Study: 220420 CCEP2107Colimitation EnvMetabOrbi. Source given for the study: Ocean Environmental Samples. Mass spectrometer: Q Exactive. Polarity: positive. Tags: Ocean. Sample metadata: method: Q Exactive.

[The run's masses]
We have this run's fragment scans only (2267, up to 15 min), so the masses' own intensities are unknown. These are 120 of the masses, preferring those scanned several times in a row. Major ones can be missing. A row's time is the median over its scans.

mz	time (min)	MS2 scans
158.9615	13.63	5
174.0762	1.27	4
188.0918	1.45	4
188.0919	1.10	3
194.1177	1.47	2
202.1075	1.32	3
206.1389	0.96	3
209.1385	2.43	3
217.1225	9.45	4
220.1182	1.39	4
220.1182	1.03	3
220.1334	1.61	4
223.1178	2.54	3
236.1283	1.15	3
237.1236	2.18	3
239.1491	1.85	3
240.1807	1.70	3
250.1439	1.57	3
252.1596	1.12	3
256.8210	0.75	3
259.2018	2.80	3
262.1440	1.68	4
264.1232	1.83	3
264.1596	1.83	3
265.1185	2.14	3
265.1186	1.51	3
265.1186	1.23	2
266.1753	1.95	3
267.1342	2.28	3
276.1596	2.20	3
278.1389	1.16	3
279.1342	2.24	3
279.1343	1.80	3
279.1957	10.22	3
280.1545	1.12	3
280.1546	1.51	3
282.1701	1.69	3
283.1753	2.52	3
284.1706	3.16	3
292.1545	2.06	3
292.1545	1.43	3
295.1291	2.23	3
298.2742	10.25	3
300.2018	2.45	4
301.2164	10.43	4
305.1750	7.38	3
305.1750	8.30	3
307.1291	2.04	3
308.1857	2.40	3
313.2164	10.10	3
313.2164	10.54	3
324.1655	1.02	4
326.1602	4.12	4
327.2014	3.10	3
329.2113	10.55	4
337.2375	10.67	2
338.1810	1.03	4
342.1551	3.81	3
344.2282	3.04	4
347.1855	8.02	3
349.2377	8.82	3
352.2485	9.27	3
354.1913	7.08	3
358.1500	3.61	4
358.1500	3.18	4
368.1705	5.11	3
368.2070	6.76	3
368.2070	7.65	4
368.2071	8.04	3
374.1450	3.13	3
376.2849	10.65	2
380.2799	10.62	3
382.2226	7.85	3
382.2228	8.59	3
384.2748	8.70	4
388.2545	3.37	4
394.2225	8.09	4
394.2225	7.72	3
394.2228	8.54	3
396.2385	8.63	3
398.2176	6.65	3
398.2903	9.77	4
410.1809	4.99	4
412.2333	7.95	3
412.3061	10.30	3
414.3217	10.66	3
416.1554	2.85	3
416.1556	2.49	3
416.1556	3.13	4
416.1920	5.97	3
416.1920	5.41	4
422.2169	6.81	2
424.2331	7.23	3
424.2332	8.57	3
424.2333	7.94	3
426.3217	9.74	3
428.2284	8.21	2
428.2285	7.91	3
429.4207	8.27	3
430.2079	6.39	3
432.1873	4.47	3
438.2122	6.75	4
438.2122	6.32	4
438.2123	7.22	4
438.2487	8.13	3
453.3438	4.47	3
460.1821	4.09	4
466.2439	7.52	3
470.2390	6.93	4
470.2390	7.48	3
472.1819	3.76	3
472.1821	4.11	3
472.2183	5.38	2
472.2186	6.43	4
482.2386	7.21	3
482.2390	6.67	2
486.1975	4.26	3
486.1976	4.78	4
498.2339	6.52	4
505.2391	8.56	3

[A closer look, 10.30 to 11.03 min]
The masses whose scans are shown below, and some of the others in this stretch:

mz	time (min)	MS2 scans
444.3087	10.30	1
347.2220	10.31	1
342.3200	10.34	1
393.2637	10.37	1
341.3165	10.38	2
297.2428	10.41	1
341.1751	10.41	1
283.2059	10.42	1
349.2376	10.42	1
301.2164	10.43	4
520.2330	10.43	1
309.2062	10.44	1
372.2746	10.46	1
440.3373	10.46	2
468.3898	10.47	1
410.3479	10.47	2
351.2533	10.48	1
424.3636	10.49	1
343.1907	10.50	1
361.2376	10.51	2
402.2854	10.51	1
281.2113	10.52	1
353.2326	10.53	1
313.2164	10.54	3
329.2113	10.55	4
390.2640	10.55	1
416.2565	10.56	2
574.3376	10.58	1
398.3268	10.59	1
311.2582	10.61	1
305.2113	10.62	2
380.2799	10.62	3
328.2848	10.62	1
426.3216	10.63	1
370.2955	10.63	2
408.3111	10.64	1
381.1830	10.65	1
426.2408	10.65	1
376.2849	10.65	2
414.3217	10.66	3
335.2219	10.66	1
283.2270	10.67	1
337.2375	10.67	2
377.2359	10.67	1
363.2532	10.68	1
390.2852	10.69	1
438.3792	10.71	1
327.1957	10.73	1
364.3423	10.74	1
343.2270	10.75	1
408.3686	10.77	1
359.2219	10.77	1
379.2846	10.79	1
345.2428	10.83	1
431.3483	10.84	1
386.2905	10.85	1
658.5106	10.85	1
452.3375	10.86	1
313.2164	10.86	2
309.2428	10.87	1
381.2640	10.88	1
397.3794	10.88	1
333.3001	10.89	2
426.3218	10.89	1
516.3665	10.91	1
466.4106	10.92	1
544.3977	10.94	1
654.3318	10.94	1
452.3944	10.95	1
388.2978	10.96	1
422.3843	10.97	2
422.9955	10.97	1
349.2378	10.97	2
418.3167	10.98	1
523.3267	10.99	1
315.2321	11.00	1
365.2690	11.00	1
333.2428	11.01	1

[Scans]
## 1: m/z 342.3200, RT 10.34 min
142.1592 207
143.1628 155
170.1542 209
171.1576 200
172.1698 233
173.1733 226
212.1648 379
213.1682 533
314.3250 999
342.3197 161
Mass differences fit CO to 314.3250. Low-mass fragments fit 142.1592 C9H20N+. Formula: undetermined. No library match.

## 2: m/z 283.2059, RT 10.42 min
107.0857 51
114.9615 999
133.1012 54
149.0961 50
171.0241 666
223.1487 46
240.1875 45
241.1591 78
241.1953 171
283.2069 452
The ion is C20H27O+. Much of the strong signal is not assigned to this ion.

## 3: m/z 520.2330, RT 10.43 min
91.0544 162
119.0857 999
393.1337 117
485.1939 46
Best ion formula, uncertain: C30H34NO7+.
Peak formulas, by exact mass: 393.1337 C23H21O6+ | 119.0857 C9H11+ | 91.0544 C7H7+

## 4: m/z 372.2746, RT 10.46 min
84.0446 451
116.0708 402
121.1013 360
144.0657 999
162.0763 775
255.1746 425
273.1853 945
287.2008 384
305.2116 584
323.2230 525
The ion is C20H38NO5+.
Peak formulas, by exact mass: 323.2230 C19H31O4+ | 305.2116 C19H29O3+ | 287.2008 C19H27O2+ | 273.1853 C18H25O2+ | 255.1746 C18H23O+ | 162.0763 C6H12NO4+ | 121.1013 C9H13+

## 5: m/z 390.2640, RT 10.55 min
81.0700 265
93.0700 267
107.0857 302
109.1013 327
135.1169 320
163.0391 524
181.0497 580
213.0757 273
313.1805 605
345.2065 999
Best ion formula, uncertain: C23H36NO4+.
Peak formulas, by exact mass: 345.2065 C21H29O4+ (C2H7N lost) | 313.1805 C20H25O3+ | 181.0497 C9H9O4+ | 163.0391 C9H7O3+ | 135.1169 C10H15+ | 109.1013 C8H13+ | 107.0857 C8H11+ | 93.0700 C7H9+ | 81.0700 C6H9+

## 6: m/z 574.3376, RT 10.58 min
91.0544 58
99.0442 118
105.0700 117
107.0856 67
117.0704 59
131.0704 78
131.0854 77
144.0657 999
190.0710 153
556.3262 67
The ion is C32H48NO8+.
Peak formulas, by exact mass: 556.3262 C32H46NO7+ (H2O lost) | 190.0710 C7H12NO5+ | 144.0657 C6H10NO3+ | 131.0854 C10H11+ | 131.0704 C6H11O3+ | 117.0704 C9H9+ | 107.0856 C8H11+ | 105.0700 C8H9+ | 99.0442 C5H7O2+ | 91.0544 C7H7+

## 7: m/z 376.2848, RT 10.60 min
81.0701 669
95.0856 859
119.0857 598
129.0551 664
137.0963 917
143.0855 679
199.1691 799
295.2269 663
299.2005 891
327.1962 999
The ion is C23H38NO3+.
Peak formulas, by exact mass: 299.2005 C20H27O2+ | 295.2269 C18H31O3+ (C5H7N lost) | 199.1691 C12H23O2+ | 143.0855 C11H11+ | 137.0963 C9H13O+ | 129.0551 C6H9O3+ | 119.0857 C9H11+ | 95.0856 C7H11+ | 81.0701 C6H9+

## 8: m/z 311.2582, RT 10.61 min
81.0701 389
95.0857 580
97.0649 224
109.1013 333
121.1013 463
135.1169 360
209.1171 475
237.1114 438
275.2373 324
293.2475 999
The ion is C19H35O3+.
Peak formulas, by exact mass: 293.2475 C19H33O2+ (H2O lost) | 275.2373 C19H31O+ (2 H2O lost) | 135.1169 C10H15+ | 121.1013 C9H13+ | 109.1013 C8H13+ | 97.0649 C6H9O+ | 95.0857 C7H11+ | 81.0701 C6H9+

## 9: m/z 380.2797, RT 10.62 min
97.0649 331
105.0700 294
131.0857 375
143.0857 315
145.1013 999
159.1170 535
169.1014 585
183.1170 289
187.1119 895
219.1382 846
C22H38NO4+; most likely C22H34O4 as [M+NH4]+. No structure assigned.
Peak formulas, by exact mass: 219.1382 C14H19O2+ | 187.1119 C13H15O+ | 183.1170 C14H15+ | 169.1014 C13H13+ | 159.1170 C12H15+ | 145.1013 C11H13+ | 143.0857 C11H11+ | 131.0857 C10H11+ | 105.0700 C8H9+ | 97.0649 C6H9O+

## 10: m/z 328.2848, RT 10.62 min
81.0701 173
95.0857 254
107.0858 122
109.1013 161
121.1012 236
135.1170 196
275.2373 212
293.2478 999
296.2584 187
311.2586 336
Tentatively the lipid FA 19:2;O (C19H34O3, [M+NH4]+).
Peak formulas, by exact mass: 311.2586 C19H35O3+ (NH3 lost) | 296.2584 C18H34NO2+ (CH4O lost) | 293.2478 C19H33O2+ (H2O + NH3 lost) | 275.2373 C19H31O+ (2 H2O + NH3 lost) | 135.1170 C10H15+ | 121.1012 C9H13+ | 109.1013 C8H13+ | 107.0858 C8H11+ | 95.0857 C7H11+ | 81.0701 C6H9+

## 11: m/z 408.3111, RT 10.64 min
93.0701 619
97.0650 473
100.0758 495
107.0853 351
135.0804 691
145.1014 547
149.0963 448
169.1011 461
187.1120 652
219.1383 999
The ion is C24H42NO4+.
Peak formulas, by exact mass: 219.1383 C14H19O2+ | 187.1120 C13H15O+ | 169.1011 C13H13+ | 149.0963 C10H13O+ | 145.1014 C11H13+ | 135.0804 C9H11O+ | 107.0853 C8H11+ | 97.0650 C6H9O+ | 93.0701 C7H9+

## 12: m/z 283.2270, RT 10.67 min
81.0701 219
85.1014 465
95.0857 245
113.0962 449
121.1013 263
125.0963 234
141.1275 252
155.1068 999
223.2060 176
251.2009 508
The ion is C17H31O3+.
Peak formulas, by exact mass: 251.2009 C16H27O2+ (CH4O lost) | 223.2060 C15H27O+ (C2H4O2 lost) | 155.1068 C9H15O2+ | 141.1275 C9H17O+ | 125.0963 C8H13O+ | 121.1013 C9H13+ | 113.0962 C7H13O+ | 95.0857 C7H11+ | 85.1014 C6H13+ | 81.0701 C6H9+

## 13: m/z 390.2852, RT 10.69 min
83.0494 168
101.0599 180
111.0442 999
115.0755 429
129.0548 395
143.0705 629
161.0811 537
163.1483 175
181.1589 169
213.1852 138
C20H40NO6+; most likely C20H36O6 as [M+NH4]+. No structure assigned. Class: Fatty Acyls.
Peak formulas, by exact mass: 213.1852 C13H25O2+ | 181.1589 C12H21O+ | 163.1483 C12H19+ | 161.0811 C7H13O4+ | 143.0705 C7H11O3+ | 129.0548 C6H9O3+ | 115.0755 C6H11O2+ | 111.0442 C6H7O2+ | 101.0599 C5H9O2+ | 83.0494 C5H7O+

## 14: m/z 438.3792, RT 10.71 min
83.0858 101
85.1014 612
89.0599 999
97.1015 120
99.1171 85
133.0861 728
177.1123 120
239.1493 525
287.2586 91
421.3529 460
C23H52NO6+; most likely C23H48O6 as [M+NH4]+. No structure assigned. Class: Organooxygen compounds.
Peak formulas, by exact mass: 421.3529 C23H49O6+ (NH3 lost) | 239.1493 C10H23O6+ | 99.1171 C7H15+ | 97.1015 C7H13+ | 85.1014 C6H13+ | 83.0858 C6H11+

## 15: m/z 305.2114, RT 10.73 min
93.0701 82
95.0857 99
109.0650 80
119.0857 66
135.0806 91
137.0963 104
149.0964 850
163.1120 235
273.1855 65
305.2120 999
Level 3: related to the [M+H]+ ion of 7-ethenyl-1,4a,7-trimethyl-3,4,6,8,8a,9,10,10a-octahydro-2H-phenanthrene-1-carboxylic acid, C=CC1(C)CC=C2C(CCC3C(C)(C(=O)O)CCCC23C)C1, with +O -CH2 (+1.9793 Da). Likely C19H28O3, observed as [M+H]+. The link is tentative.
Peak formulas, by exact mass: 305.2120 precursor | 163.1120 C11H15O+ | 149.0964 C10H13O+ | 137.0963 C9H13O+ | 135.0806 C9H11O+ | 119.0857 C9H11+ | 109.0650 C7H9O+ | 95.0857 C7H11+ | 93.0701 C7H9+

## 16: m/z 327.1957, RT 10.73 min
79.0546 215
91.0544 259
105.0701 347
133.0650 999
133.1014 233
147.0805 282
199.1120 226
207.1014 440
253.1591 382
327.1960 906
The ion is C21H27O3+.
Peak formulas, by exact mass: 327.1960 precursor | 253.1591 C18H21O+ (C3H6O2 lost) | 207.1014 C12H15O3+ | 199.1120 C14H15O+ | 147.0805 C10H11O+ | 133.1014 C10H13+ | 133.0650 C9H9O+ | 105.0701 C8H9+ | 91.0544 C7H7+ | 79.0546 C6H7+

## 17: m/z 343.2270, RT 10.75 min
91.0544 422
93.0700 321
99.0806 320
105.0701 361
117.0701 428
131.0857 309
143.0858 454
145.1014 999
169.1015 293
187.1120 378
The ion is C22H31O3+.
Peak formulas, by exact mass: 187.1120 C13H15O+ | 169.1015 C13H13+ | 145.1014 C11H13+ | 143.0858 C11H11+ | 131.0857 C10H11+ | 117.0701 C9H9+ | 105.0701 C8H9+ | 99.0806 C6H11O+ | 93.0700 C7H9+ | 91.0544 C7H7+

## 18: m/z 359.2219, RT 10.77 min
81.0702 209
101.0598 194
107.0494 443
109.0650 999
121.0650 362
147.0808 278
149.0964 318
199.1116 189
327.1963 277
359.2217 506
The ion is C22H31O4+.
Peak formulas, by exact mass: 359.2217 precursor | 327.1963 C21H27O3+ (CH4O lost) | 199.1116 C14H15O+ | 149.0964 C10H13O+ | 147.0808 C10H11O+ | 121.0650 C8H9O+ | 109.0650 C7H9O+ | 107.0494 C7H7O+ | 101.0598 C5H9O2+ | 81.0702 C6H9+

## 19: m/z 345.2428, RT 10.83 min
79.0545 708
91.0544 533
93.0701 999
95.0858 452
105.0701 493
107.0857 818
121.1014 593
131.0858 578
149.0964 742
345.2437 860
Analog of Corticosterone (CC12CCC(=O)C=C1CCC1C2C(O)CC2(C)C(C(=O)CO)CCC12); mass difference -1.9793, +CH2 -O. Formula C22H32O3, [M+H]+. The scaffold is a hypothesis.
Peak formulas, by exact mass: 345.2437 precursor | 149.0964 C10H13O+ | 131.0858 C10H11+ | 121.1014 C9H13+ | 107.0857 C8H11+ | 105.0701 C8H9+ | 95.0858 C7H11+ | 93.0701 C7H9+ | 91.0544 C7H7+ | 79.0545 C6H7+

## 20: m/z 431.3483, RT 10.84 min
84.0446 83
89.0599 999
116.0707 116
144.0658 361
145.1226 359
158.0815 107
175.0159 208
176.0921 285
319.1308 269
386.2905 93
Best ion formula, uncertain: C23H47N2O5+.
Peak formulas, by exact mass: 386.2905 C21H40NO5+ (C2H7N lost) | 176.0921 C7H14NO4+ | 158.0815 C7H12NO3+ | 145.1226 C8H17O2+ | 144.0658 C6H10NO3+ | 116.0707 C5H10NO2+ | 84.0446 C4H6NO+

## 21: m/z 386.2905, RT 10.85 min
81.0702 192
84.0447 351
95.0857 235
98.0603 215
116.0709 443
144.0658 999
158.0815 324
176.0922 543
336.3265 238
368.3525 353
C21H40NO5+; most likely C21H39NO5 as [M+H]+. No structure assigned. Class: Carboxylic acids and derivatives.
Possible structures for C21H39NO5 [M+H]+ (probability): dimethyl 2-(tetradecanoylamino)pentanedioate, CCCCCCCCCCCCCC(=O)NC(CCC(=O)OC)C(=O)OC: 0.21 | not listed: 0.79
Peak formulas, by exact mass: 176.0922 C7H14NO4+ | 158.0815 C7H12NO3+ | 144.0658 C6H10NO3+ | 116.0709 C5H10NO2+ | 98.0603 C5H8NO+ | 95.0857 C7H11+ | 84.0447 C4H6NO+ | 81.0702 C6H9+

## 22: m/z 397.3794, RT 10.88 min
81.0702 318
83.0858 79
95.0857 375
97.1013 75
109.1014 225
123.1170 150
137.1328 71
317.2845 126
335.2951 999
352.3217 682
Mass differences fit C2H7N to 352.3217. Low-mass fragments fit 137.1328 C10H17+, 123.1170 C9H15+, 109.1014 C8H13+, 97.1013 C7H13+, 95.0857 C7H11+, 83.0858 C6H11+, 81.0702 C6H9+. Ranked ion formulas (unconfirmed): C24H49N2O2+, score 0.22. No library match.

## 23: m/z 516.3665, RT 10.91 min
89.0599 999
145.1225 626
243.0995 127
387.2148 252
The ion is C24H55NO8P+. This ion alone may not settle the call.
Peak formulas, by exact mass: 387.2148 C16H36O8P+ | 243.0995 C8H20O6P+ | 145.1225 C8H17O2+ | 89.0599 C4H9O2+

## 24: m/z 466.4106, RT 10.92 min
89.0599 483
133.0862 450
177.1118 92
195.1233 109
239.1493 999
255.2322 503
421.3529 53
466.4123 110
C25H56NO6+; most likely C25H52O6 as [M+NH4]+. No structure assigned.
Possible structures for C25H52O6 [M+NH4]+ (probability): CCCCCCCCCCCCCCCOCCOCCOCCOCCOCCO: 0.46 | not listed: 0.54
Peak formulas, by exact mass: 466.4123 precursor | 421.3529 C23H49O6+ (C2H7N lost) | 255.2322 C16H31O2+ | 239.1493 C10H23O6+ | 195.1233 C8H19O5+

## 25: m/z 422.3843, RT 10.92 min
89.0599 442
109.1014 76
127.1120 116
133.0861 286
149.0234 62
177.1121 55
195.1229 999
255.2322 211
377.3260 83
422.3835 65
Tentatively 2-[2-[2-(2-pentadecoxyethoxy)ethoxy]ethoxy]ethanol, CCCCCCCCCCCCCCCOCCOCCOCCOCCO or a related isomer (C23H48O5, [M+NH4]+).
Peak formulas, by exact mass: 422.3835 precursor | 377.3260 C21H45O5+ (C2H7N lost) | 195.1229 C8H19O5+ | 127.1120 C8H15O+ | 109.1014 C8H13+

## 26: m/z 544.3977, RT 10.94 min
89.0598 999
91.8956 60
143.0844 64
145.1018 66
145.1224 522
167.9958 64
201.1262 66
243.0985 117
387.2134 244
Low-mass fragments fit 145.1224 C8H17O2+, 145.1018 C11H13+, 89.0598 C4H9O2+. Formula: undetermined. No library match.

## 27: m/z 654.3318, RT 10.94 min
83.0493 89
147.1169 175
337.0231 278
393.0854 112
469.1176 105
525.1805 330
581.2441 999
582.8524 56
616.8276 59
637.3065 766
Tentatively CC(C)(C)c1ccc(OP2(=O)OCC3(CO2)COP(=O)(Oc2ccc(C(C)(C)C)cc2C(C)(C)C)OC3)c(C(C)(C)C)c1 (C33H50O8P2, [M+NH4]+). Class: Organic phosphoric acids and derivatives.
Possible structures for C33H50O8P2 [M+NH4]+ (probability): CC(C)(C)c1ccc(OP2(=O)OCC3(CO2)COP(=O)(Oc2ccc(C(C)(C)C)cc2C(C)(C)C)OC3)c(C(C)(C)C)c1: 0.66 | not listed: 0.34
Peak formulas, by exact mass: 637.3065 C33H51O8P2+ (NH3 lost) | 581.2441 C29H43O8P2+ (C4H11N lost) | 525.1805 C25H35O8P2+ | 469.1176 C21H27O8P2+ | 337.0231 C11H15O8P2+ | 147.1169 C11H15+ | 83.0493 C5H7O+

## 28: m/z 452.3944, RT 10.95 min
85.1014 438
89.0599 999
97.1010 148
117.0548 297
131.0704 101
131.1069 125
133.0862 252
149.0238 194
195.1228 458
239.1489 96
Tentatively CCCCCCCCCCCCCCOCCOCCOCCOCCOCCO or a related isomer (C24H50O6, [M+NH4]+). Class: Organooxygen compounds.
Possible structures for C24H50O6 [M+NH4]+ (probability): CCCCCCCCCCCCCCOCCOCCOCCOCCOCCO: 0.27 | not listed: 0.73
Peak formulas, by exact mass: 239.1489 C10H23O6+ | 195.1228 C8H19O5+ | 131.1069 C7H15O2+ | 131.0704 C6H11O3+ | 117.0548 C5H9O3+ | 97.1010 C7H13+ | 85.1014 C6H13+

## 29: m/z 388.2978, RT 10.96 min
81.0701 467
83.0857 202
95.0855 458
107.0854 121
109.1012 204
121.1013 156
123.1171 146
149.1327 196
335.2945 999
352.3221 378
Mass differences fit HCl to 352.3221. Low-mass fragments fit 149.1327 C11H17+, 123.1171 C9H15+, 121.1013 C9H13+, 109.1012 C8H13+, 107.0854 C8H11+, 95.0855 C7H11+, 83.0857 C6H11+, 81.0701 C6H9+. Formula: undetermined. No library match.

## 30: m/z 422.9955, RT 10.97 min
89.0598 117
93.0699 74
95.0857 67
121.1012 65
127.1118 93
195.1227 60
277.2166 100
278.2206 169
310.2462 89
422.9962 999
Low-mass fragments fit 127.1118 C8H15O+, 121.1012 C9H13+, 95.0857 C7H11+, 93.0699 C7H9+, 89.0598 C4H9O2+. Formula: undetermined. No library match.

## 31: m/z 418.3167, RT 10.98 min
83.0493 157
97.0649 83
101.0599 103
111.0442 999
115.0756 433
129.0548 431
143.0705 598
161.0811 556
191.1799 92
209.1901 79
C22H44NO6+; most likely C22H40O6 as [M+NH4]+. No structure assigned. Class: Fatty Acyls.
Peak formulas, by exact mass: 209.1901 C14H25O+ | 191.1799 C14H23+ | 161.0811 C7H13O4+ | 143.0705 C7H11O3+ | 129.0548 C6H9O3+ | 115.0756 C6H11O2+ | 111.0442 C6H7O2+ | 101.0599 C5H9O2+ | 97.0649 C6H9O+ | 83.0493 C5H7O+

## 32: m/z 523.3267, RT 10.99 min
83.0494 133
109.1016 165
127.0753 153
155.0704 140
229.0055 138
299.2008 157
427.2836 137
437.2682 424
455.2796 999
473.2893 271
C29H47O8+; most likely C29H46O8 as [M+H]+. No structure assigned.
Peak formulas, by exact mass: 473.2893 C28H41O6+ | 455.2796 C28H39O5+ | 437.2682 C28H37O4+ | 427.2836 C27H39O4+ | 299.2008 C20H27O2+ | 155.0704 C8H11O3+ | 127.0753 C7H11O2+ | 109.1016 C8H13+ | 83.0494 C5H7O+

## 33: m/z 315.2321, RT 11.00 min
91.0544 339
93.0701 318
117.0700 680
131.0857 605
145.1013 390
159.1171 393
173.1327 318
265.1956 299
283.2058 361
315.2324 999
Tentatively the lipid FA 20:5;O methyl ester (C21H32O3, [M+H-H2O]+).
Peak formulas, by exact mass: 315.2324 precursor | 283.2058 C20H27O+ (CH4O lost) | 265.1956 C20H25+ | 173.1327 C13H17+ | 159.1171 C12H15+ | 145.1013 C11H13+ | 131.0857 C10H11+ | 117.0700 C9H9+ | 93.0701 C7H9+ | 91.0544 C7H7+

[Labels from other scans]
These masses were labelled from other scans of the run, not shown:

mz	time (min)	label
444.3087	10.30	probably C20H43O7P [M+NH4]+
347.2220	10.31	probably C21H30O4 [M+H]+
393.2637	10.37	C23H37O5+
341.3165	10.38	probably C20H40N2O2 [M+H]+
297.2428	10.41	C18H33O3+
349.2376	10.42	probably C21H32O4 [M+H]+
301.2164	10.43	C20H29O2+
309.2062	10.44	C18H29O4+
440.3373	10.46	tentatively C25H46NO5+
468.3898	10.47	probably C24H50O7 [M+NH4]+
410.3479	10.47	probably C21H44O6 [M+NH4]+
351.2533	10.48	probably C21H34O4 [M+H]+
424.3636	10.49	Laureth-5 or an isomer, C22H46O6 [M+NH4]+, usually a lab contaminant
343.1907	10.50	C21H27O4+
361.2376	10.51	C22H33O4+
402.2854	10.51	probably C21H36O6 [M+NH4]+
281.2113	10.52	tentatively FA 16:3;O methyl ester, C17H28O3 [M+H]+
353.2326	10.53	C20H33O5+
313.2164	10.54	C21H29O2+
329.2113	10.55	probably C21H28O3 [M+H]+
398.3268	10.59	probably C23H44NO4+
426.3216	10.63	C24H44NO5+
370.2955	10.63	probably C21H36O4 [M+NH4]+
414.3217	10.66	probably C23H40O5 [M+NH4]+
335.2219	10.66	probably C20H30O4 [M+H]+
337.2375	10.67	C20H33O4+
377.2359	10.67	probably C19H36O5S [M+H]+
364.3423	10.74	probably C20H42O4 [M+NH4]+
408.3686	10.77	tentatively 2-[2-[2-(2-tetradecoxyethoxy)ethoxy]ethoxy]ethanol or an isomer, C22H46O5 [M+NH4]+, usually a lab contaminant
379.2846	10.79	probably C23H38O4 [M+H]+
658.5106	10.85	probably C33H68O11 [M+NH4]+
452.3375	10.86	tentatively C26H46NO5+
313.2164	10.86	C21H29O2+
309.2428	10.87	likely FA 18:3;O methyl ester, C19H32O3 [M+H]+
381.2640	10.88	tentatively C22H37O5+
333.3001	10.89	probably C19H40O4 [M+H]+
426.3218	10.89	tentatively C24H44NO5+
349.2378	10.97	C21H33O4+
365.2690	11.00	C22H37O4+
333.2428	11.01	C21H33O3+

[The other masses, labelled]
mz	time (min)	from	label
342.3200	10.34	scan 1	not assigned
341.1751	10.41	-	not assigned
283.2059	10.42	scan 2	probably C20H27O+ (the spectrum may be mixed)
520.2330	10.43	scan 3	tentatively C30H34NO7+
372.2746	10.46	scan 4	C20H38NO5+
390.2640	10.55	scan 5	tentatively C23H36NO4+
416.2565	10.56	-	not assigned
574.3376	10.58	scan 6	C32H48NO8+
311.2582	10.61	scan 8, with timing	probably [M+H]+ of the molecule that gives 328.2848 (tentatively FA 19:2;O)
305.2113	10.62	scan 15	probably C19H28O3 [M+H]+
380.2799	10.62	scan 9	probably C22H34O4 [M+NH4]+
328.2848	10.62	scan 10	tentatively FA 19:2;O, C19H34O3 [M+NH4]+
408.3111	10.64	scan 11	C24H42NO4+
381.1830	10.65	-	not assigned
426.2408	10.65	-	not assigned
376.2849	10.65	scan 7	C23H38NO3+
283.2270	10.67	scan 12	C17H31O3+
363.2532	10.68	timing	probably [M+H]+ of the molecule that gives 380.2799 (C22H34O4)
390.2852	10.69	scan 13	probably C20H36O6 [M+NH4]+
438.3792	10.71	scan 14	probably C23H48O6 [M+NH4]+
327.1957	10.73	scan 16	C21H27O3+
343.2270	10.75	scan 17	C22H31O3+
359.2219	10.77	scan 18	C22H31O4+
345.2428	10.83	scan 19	probably C22H32O3 [M+H]+
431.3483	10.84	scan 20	tentatively C23H47N2O5+
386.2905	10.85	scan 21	probably C21H39NO5 [M+H]+
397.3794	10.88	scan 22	not assigned
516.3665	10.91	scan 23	probably C24H55NO8P+
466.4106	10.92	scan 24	probably C25H52O6 [M+NH4]+
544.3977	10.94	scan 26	not assigned
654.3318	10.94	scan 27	tentatively CC(C)(C)c1ccc(OP2(=O)OCC3(CO2)COP(=O)(Oc2ccc(C(C)(C)C)cc2C(C)(C)C)OC3)c(C(C)(C)C)c1, C33H50O8P2 [M+NH4]+, usually a lab contaminant
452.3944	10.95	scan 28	tentatively CCCCCCCCCCCCCCOCCOCCOCCOCCOCCO or an isomer, C24H50O6 [M+NH4]+, usually a lab contaminant
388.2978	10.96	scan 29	not assigned
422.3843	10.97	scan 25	tentatively 2-[2-[2-(2-pentadecoxyethoxy)ethoxy]ethoxy]ethanol or an isomer, C23H48O5 [M+NH4]+, usually a lab contaminant
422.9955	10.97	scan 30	not assigned
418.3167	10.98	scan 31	probably C22H40O6 [M+NH4]+
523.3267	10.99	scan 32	probably C29H46O8 [M+H]+
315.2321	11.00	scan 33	tentatively FA 20:5;O methyl ester, C21H32O3 [M+H-H2O]+

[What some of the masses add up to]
- At 10.62 min, 2 masses probably come from one molecule, C22H34O4: 380.2799 [M+NH4]+ and 363.2532 [M+H]+.
- At 10.62 min, 2 masses probably come from one molecule, tentatively FA 19:2;O (C19H34O3): 328.2848 [M+NH4]+ and 311.2582 [M+H]+.